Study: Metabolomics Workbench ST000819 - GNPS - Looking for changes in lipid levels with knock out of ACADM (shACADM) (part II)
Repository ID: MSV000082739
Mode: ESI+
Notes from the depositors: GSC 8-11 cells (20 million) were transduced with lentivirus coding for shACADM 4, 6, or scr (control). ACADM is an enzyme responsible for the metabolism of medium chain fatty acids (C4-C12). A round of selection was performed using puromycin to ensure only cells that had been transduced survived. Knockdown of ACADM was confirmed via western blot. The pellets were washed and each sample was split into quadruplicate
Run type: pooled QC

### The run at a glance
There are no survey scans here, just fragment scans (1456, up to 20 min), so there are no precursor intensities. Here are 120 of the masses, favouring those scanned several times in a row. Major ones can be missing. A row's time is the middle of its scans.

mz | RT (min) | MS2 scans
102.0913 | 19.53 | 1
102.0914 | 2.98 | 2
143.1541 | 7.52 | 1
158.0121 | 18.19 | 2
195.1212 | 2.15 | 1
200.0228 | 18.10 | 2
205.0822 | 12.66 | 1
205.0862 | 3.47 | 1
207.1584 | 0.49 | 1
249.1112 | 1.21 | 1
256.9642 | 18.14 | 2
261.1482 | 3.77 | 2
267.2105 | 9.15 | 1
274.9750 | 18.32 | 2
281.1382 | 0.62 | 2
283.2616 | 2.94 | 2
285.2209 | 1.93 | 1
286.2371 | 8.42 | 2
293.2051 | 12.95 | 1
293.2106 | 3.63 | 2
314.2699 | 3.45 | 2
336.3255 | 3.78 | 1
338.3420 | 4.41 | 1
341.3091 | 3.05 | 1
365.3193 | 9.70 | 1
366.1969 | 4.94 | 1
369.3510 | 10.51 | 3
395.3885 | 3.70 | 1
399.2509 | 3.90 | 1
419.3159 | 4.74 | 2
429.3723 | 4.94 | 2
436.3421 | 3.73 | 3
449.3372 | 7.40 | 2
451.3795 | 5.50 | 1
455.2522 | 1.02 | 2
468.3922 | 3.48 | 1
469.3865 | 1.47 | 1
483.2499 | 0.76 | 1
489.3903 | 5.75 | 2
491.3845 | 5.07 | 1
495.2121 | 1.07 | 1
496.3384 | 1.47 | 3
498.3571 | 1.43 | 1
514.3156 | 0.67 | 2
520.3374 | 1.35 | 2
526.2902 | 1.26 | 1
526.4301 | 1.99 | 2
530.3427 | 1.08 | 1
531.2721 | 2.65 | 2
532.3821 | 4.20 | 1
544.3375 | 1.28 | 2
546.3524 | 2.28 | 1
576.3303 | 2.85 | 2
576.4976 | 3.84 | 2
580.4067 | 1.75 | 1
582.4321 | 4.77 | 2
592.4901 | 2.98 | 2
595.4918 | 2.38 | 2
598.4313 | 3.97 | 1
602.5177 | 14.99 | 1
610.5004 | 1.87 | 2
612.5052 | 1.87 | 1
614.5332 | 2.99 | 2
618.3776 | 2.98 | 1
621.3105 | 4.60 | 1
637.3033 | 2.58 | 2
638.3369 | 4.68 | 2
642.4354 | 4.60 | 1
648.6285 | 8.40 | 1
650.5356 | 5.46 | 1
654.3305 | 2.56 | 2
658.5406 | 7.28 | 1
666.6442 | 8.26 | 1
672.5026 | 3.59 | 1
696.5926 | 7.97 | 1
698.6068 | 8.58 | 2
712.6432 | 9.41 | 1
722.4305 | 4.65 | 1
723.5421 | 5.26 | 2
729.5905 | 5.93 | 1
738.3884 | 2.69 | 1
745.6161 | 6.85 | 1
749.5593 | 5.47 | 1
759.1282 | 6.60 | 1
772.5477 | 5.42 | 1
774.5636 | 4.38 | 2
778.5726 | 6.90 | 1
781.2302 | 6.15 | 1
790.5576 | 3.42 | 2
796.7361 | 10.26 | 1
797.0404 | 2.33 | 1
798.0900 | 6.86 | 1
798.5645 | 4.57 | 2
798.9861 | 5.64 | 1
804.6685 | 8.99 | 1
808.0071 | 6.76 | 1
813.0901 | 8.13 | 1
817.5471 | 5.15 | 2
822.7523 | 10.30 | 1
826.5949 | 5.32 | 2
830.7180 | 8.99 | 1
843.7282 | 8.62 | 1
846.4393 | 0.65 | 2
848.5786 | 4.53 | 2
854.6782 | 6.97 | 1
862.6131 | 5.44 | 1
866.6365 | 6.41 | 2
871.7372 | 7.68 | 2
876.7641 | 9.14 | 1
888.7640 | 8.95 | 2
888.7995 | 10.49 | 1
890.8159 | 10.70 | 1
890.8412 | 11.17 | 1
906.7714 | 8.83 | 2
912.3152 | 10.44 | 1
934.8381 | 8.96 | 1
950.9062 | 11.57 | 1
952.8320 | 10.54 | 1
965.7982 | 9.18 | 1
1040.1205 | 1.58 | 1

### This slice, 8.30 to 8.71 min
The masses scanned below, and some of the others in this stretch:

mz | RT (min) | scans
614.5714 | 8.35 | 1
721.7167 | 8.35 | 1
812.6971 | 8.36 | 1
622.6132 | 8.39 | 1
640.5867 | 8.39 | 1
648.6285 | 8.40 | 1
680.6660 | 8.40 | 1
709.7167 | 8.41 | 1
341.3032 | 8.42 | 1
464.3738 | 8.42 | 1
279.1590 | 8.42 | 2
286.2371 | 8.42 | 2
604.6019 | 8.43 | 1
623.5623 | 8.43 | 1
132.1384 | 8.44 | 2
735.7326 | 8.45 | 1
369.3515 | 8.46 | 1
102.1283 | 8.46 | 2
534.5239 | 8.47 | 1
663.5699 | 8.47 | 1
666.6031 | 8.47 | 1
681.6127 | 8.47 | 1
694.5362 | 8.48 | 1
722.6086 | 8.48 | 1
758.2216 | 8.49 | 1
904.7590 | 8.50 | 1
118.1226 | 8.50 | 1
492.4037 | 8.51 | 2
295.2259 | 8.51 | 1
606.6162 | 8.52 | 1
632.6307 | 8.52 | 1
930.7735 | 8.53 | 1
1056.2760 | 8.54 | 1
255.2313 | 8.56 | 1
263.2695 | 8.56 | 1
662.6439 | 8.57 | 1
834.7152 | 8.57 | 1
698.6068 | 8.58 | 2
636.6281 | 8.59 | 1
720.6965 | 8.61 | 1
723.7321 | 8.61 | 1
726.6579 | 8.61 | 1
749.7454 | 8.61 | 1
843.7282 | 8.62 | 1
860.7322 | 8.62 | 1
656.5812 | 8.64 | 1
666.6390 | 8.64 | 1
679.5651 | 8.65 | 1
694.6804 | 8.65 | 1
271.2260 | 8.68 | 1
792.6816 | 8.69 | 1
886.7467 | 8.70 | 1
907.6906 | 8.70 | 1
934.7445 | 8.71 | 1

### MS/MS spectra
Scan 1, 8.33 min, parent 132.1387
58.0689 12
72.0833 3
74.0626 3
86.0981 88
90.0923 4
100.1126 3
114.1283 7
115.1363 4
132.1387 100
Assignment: Ion formula probably C7H18NO+. A better scan would help confirm this. Much of the strong signal is not assigned to this ion.

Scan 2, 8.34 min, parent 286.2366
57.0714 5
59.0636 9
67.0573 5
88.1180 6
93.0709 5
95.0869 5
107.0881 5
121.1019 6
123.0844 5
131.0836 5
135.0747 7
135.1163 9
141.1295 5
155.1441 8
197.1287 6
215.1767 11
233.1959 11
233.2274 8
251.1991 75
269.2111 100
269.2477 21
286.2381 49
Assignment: Ion formula C16H32NO3+; adduct and structure open. A better scan would help confirm this.

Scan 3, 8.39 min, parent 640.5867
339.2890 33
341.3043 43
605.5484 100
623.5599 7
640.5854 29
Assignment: Level 3: DG 18:0_18:1 | C39H74O5 | [M+NH4]+. Chain lengths come from the fragments; sn-positions and double-bond positions are open.
Peak formulas, by exact mass: 640.5854: precursor; 623.5599: C39H75O5+ (loss of NH3); 605.5484: C39H73O4+ (loss of H2O + NH3); 341.3043: C21H41O3+; 339.2890: C21H39O3+

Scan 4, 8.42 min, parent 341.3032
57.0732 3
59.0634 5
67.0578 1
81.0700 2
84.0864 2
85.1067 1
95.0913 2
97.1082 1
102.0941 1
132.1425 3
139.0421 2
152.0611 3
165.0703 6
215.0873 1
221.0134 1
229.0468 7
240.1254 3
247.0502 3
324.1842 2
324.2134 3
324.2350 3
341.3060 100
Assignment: Ion formula probably C21H41O3+. May be an in-source fragment.

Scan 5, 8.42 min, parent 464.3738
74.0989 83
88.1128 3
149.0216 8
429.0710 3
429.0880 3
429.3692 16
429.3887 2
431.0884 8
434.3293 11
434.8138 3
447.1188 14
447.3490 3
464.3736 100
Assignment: Ion formula probably C28H50NO4+. A better scan would help confirm this.

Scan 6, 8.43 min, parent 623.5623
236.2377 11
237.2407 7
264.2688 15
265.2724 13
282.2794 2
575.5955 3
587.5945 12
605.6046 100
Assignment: Appears at about the same time as scan 3, and together they fit one molecule, C39H74O5, as [M+NH4]+ there and [M+H]+ here. So this ion is probably C39H75O5+.

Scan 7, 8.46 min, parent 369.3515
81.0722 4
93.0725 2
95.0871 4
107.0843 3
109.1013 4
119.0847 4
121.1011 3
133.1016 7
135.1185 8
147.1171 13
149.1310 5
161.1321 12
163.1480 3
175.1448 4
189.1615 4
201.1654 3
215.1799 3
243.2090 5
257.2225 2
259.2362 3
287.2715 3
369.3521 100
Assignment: Ion formula probably C27H45+. May be an in-source fragment.

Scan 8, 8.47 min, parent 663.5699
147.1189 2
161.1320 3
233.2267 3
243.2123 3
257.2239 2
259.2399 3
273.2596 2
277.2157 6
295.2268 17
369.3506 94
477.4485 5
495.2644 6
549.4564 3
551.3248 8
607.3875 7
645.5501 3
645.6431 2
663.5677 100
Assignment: Ion C45H75O3+, likely [M+H]+ of C45H74O3; structure open. Likely class: Steroids and steroid derivatives.
Peak formulas, by exact mass: 663.5677: precursor; 477.4485: C35H57+ (loss of C10H18O3); 369.3506: C27H45+; 295.2268: C18H31O3+; 277.2157: C18H29O2+
Candidates for C45H74O3 [M+H]+, with the chance of each: CCCCCc1oc(CCCCCCC(=O)OC2CCC3(C)C(=CCC4C3CCC3(C)C(C(C)CCCC(C)C)CCC43)C2)c(C)c1C: 0.14; not listed: 0.86

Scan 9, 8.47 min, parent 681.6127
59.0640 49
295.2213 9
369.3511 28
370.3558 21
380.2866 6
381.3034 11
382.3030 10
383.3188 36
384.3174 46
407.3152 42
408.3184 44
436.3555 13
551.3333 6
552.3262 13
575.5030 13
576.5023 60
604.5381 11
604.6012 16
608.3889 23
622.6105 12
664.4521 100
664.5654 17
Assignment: Ion formula C41H81N2O5+; adduct and structure open. Another ion of the same compound would help confirm this.

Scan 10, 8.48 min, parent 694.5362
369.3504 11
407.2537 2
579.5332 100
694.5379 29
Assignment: Ion formula C37H77NO8P+; adduct and structure open.

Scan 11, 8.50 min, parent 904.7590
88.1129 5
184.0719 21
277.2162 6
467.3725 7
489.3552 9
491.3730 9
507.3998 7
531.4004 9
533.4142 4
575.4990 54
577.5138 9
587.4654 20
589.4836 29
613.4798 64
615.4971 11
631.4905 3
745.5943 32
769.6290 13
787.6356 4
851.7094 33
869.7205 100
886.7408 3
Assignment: Ion C55H102NO8+, likely [M+NH4]+ of C55H98O8; structure open. Likely class: Glycerolipids.
Peak formulas, by exact mass: 869.7205: C55H97O7+ (loss of H2O + NH3); 851.7094: C55H95O6+ (loss of 2 H2O + NH3); 745.5943: C46H81O7+ (loss of C9H21NO); 615.4971: C39H67O5+; 589.4836: C37H65O5+; 587.4654: C37H63O5+; 491.3730: C30H51O5+; 489.3552: C30H49O5+; 467.3725: C28H51O5+; 277.2162: C18H29O2+

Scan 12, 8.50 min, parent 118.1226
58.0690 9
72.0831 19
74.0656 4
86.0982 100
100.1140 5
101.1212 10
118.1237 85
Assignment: Ion formula probably C6H16NO+. This spectrum alone may not be enough to confirm it. Much of the strong signal is not assigned to this ion.

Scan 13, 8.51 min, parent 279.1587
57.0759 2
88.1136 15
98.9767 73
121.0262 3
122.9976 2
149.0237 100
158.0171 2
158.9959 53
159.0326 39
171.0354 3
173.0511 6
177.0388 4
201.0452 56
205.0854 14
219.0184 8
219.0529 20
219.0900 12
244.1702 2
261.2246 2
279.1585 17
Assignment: Likely calcium adduct ion: CaC10H27N2O4+.

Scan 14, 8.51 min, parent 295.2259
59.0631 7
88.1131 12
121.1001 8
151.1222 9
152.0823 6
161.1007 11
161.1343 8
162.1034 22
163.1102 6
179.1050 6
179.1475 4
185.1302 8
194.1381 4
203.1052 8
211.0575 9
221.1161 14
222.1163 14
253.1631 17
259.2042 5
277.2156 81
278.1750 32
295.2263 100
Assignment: Ion formula C18H31O3+; adduct and structure open.

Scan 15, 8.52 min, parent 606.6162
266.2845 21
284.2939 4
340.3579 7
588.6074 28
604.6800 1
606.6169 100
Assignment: Ion formula C40H80NO2+; adduct and structure open. Likely class: Sphingolipids.
Peak formulas, by exact mass: 606.6169: precursor; 588.6074: C40H78NO+ (loss of H2O); 340.3579: C22H46NO+; 284.2939: C18H38NO+; 266.2845: C18H36N+

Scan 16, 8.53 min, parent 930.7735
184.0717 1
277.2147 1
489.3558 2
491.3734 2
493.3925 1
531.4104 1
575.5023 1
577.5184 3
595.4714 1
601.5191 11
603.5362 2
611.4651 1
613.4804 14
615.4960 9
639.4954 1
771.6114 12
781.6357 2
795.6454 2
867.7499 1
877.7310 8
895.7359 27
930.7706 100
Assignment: Ion C57H104NO8+, likely [M+NH4]+ of C57H100O8; structure open. Likely class: Glycerolipids.
Peak formulas, by exact mass: 930.7706: precursor; 895.7359: C57H99O7+ (loss of H2O + NH3); 877.7310: C57H97O6+ (loss of 2 H2O + NH3); 771.6114: C48H83O7+ (loss of C9H21NO); 615.4960: C39H67O5+; 613.4804: C39H65O5+; 603.5362: C39H71O4+; 601.5191: C39H69O4+; 577.5184: C37H69O4+; 491.3734: C30H51O5+; 489.3558: C30H49O5+

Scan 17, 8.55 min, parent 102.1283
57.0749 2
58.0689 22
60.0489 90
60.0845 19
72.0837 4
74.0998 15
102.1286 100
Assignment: Ion formula probably C6H16N+. Much of the strong signal is not assigned to this ion.

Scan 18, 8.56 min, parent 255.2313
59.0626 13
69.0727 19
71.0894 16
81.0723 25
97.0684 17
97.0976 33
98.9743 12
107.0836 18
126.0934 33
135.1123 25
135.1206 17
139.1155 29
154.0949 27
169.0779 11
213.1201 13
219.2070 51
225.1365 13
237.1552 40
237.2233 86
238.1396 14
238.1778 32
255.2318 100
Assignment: Ion formula C16H31O2+; adduct and structure open.

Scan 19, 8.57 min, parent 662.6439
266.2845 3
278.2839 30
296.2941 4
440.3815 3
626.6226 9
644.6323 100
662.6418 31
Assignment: Ion formula C43H84NO3+; adduct and structure open. Likely class: Sphingolipids.
Peak formulas, by exact mass: 662.6418: precursor; 644.6323: C43H82NO2+ (loss of H2O); 626.6226: C43H80NO+ (loss of 2 H2O); 296.2941: C19H38NO+; 278.2839: C19H36N+

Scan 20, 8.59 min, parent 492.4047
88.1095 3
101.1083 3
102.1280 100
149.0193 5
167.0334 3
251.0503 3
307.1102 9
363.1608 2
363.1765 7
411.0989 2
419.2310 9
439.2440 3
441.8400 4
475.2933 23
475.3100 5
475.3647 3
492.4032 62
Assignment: Small ions: 102.1280 C6H16N+. Ranked ion formulas (unconfirmed): C30H54NO4+, score 0.15. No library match.

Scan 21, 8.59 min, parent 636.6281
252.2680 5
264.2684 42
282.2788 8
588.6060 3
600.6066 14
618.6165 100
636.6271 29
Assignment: The fragments point to ceramide: Cer 18:1;O2/23:0, C41H81NO3, [M+H]+.
Peak formulas, by exact mass: 636.6271: precursor; 618.6165: C41H80NO2+ (loss of H2O); 600.6066: C41H78NO+ (loss of 2 H2O); 282.2788: C18H36NO+; 264.2684: C18H34N+; 252.2680: C17H34N+

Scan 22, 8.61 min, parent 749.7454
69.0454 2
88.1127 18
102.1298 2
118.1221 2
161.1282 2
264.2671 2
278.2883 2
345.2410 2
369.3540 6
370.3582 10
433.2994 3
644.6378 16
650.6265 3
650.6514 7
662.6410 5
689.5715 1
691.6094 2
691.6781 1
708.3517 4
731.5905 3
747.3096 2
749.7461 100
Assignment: Small ions: 118.1221 C6H16NO+, 88.1127 C5H14N+, 69.0454 C3H5N2+. Ranked ion formulas (unconfirmed): C48H97N2O3+, score 0.15. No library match.

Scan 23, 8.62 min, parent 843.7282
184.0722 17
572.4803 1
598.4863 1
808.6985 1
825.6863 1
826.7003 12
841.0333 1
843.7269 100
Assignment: SM 44:1;O2, C49H99N2O6P, [M+H]+; sphingomyelin by its class-specific fragments.
Peak formulas, by exact mass: 843.7269: precursor; 808.6985: C49H95NO5P+ (loss of H2O + NH3)

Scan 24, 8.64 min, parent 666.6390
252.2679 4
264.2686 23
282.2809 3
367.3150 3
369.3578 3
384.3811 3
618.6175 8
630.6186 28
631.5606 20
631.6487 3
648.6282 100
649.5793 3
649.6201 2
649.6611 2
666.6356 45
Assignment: [M+H]+ of Cer 42:1;O3, C42H83NO4.
Peak formulas, by exact mass: 666.6356: precursor; 648.6282: C42H82NO3+ (loss of H2O); 630.6186: C42H80NO2+ (loss of 2 H2O); 618.6175: C41H80NO2+ (loss of CH4O2); 264.2686: C18H34N+

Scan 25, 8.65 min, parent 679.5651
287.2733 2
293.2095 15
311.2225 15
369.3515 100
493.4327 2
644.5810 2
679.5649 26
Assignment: Ion formula C45H75O4+; adduct and structure open. Likely class: Steroids and steroid derivatives.
Peak formulas, by exact mass: 679.5649: precursor; 369.3515: C27H45+; 311.2225: C18H31O4+

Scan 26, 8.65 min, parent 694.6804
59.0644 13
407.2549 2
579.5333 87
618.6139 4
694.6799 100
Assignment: Reads as inorganic or metal-containing ion.

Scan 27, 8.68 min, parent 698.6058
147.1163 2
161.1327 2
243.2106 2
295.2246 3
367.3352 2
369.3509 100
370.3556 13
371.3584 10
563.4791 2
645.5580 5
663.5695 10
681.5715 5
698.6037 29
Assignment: Ion C45H80NO4+, likely [M+NH4]+ of C45H76O4; structure open. Likely class: Steroids and steroid derivatives.
Peak formulas, by exact mass: 698.6037: precursor; 663.5695: C45H75O3+ (loss of H2O + NH3); 645.5580: C45H73O2+ (loss of 2 H2O + NH3); 369.3509: C27H45+

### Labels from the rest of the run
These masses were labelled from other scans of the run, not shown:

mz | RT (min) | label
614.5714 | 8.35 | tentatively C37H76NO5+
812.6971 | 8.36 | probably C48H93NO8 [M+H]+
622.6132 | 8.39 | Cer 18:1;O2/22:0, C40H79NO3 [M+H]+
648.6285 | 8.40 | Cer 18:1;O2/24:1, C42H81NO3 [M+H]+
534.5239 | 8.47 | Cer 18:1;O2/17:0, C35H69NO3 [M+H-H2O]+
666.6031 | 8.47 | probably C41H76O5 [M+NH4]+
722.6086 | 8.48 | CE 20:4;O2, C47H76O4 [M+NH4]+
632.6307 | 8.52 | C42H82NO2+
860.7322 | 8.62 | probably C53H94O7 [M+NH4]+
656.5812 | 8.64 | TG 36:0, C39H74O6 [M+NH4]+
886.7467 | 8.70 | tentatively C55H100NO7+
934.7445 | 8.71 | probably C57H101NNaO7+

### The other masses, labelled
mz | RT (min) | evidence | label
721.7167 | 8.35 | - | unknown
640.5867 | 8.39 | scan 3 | DG 18:0_18:1, C39H74O5 [M+NH4]+
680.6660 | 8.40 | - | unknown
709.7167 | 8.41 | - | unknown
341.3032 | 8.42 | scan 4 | tentatively C21H41O3+
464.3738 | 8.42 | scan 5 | tentatively C28H50NO4+
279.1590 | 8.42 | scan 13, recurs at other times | probably a calcium adduct ion (perhaps background, or a peak's tail)
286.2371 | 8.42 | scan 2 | probably C16H32NO3+
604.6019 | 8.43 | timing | probably [M+H-H2O]+ of the molecule that gives 622.6132 (Cer 18:1;O2/22:0)
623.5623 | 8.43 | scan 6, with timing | probably [M+H]+ of the molecule that gives 640.5867 (DG 18:0_18:1)
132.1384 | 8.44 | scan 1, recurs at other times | tentatively C7H18NO+ (the spectrum may be mixed) (perhaps background, or a peak's tail)
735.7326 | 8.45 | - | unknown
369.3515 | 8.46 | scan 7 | tentatively C27H45+
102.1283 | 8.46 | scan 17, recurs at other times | tentatively C6H16N+ (the spectrum may be mixed) (perhaps background, or a peak's tail)
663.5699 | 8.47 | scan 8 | probably C45H74O3 [M+H]+
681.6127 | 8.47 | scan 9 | probably C41H81N2O5+
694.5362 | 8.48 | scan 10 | probably C37H77NO8P+
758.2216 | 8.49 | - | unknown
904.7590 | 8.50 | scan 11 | probably C55H98O8 [M+NH4]+
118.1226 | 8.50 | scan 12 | tentatively C6H16NO+ (the spectrum may be mixed)
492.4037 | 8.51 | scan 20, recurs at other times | unknown (perhaps background, or a peak's tail)
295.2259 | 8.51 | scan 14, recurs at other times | probably C18H31O3+ (perhaps background, or a peak's tail)
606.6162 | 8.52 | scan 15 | C40H80NO2+
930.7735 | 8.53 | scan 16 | probably C57H100O8 [M+NH4]+
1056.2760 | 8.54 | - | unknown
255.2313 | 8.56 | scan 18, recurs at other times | probably C16H31O2+ (perhaps background, or a peak's tail)
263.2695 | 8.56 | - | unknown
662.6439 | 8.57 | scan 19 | C43H84NO3+
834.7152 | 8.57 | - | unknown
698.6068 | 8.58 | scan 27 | probably C45H76O4 [M+NH4]+
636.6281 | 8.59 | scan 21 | Cer 18:1;O2/23:0, C41H81NO3 [M+H]+
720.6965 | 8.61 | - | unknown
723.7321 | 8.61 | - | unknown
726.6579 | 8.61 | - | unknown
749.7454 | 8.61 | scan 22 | unknown
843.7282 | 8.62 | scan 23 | SM 44:1;O2, C49H99N2O6P [M+H]+
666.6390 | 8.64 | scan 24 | Cer 42:1;O3, C42H83NO4 [M+H]+
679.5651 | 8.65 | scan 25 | C45H75O4+
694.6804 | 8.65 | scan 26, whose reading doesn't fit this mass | unknown
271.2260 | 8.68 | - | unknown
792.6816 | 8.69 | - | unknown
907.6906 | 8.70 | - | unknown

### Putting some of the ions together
- At 8.39 min, 2 masses probably come from one molecule, Cer 18:1;O2/22:0 (C40H79NO3): 622.6132 [M+H]+ and 604.6019 [M+H-H2O]+.
- At 8.39 min, 2 masses probably come from one molecule, DG 18:0_18:1 (C39H74O5): 640.5867 [M+NH4]+ and 623.5623 [M+H]+.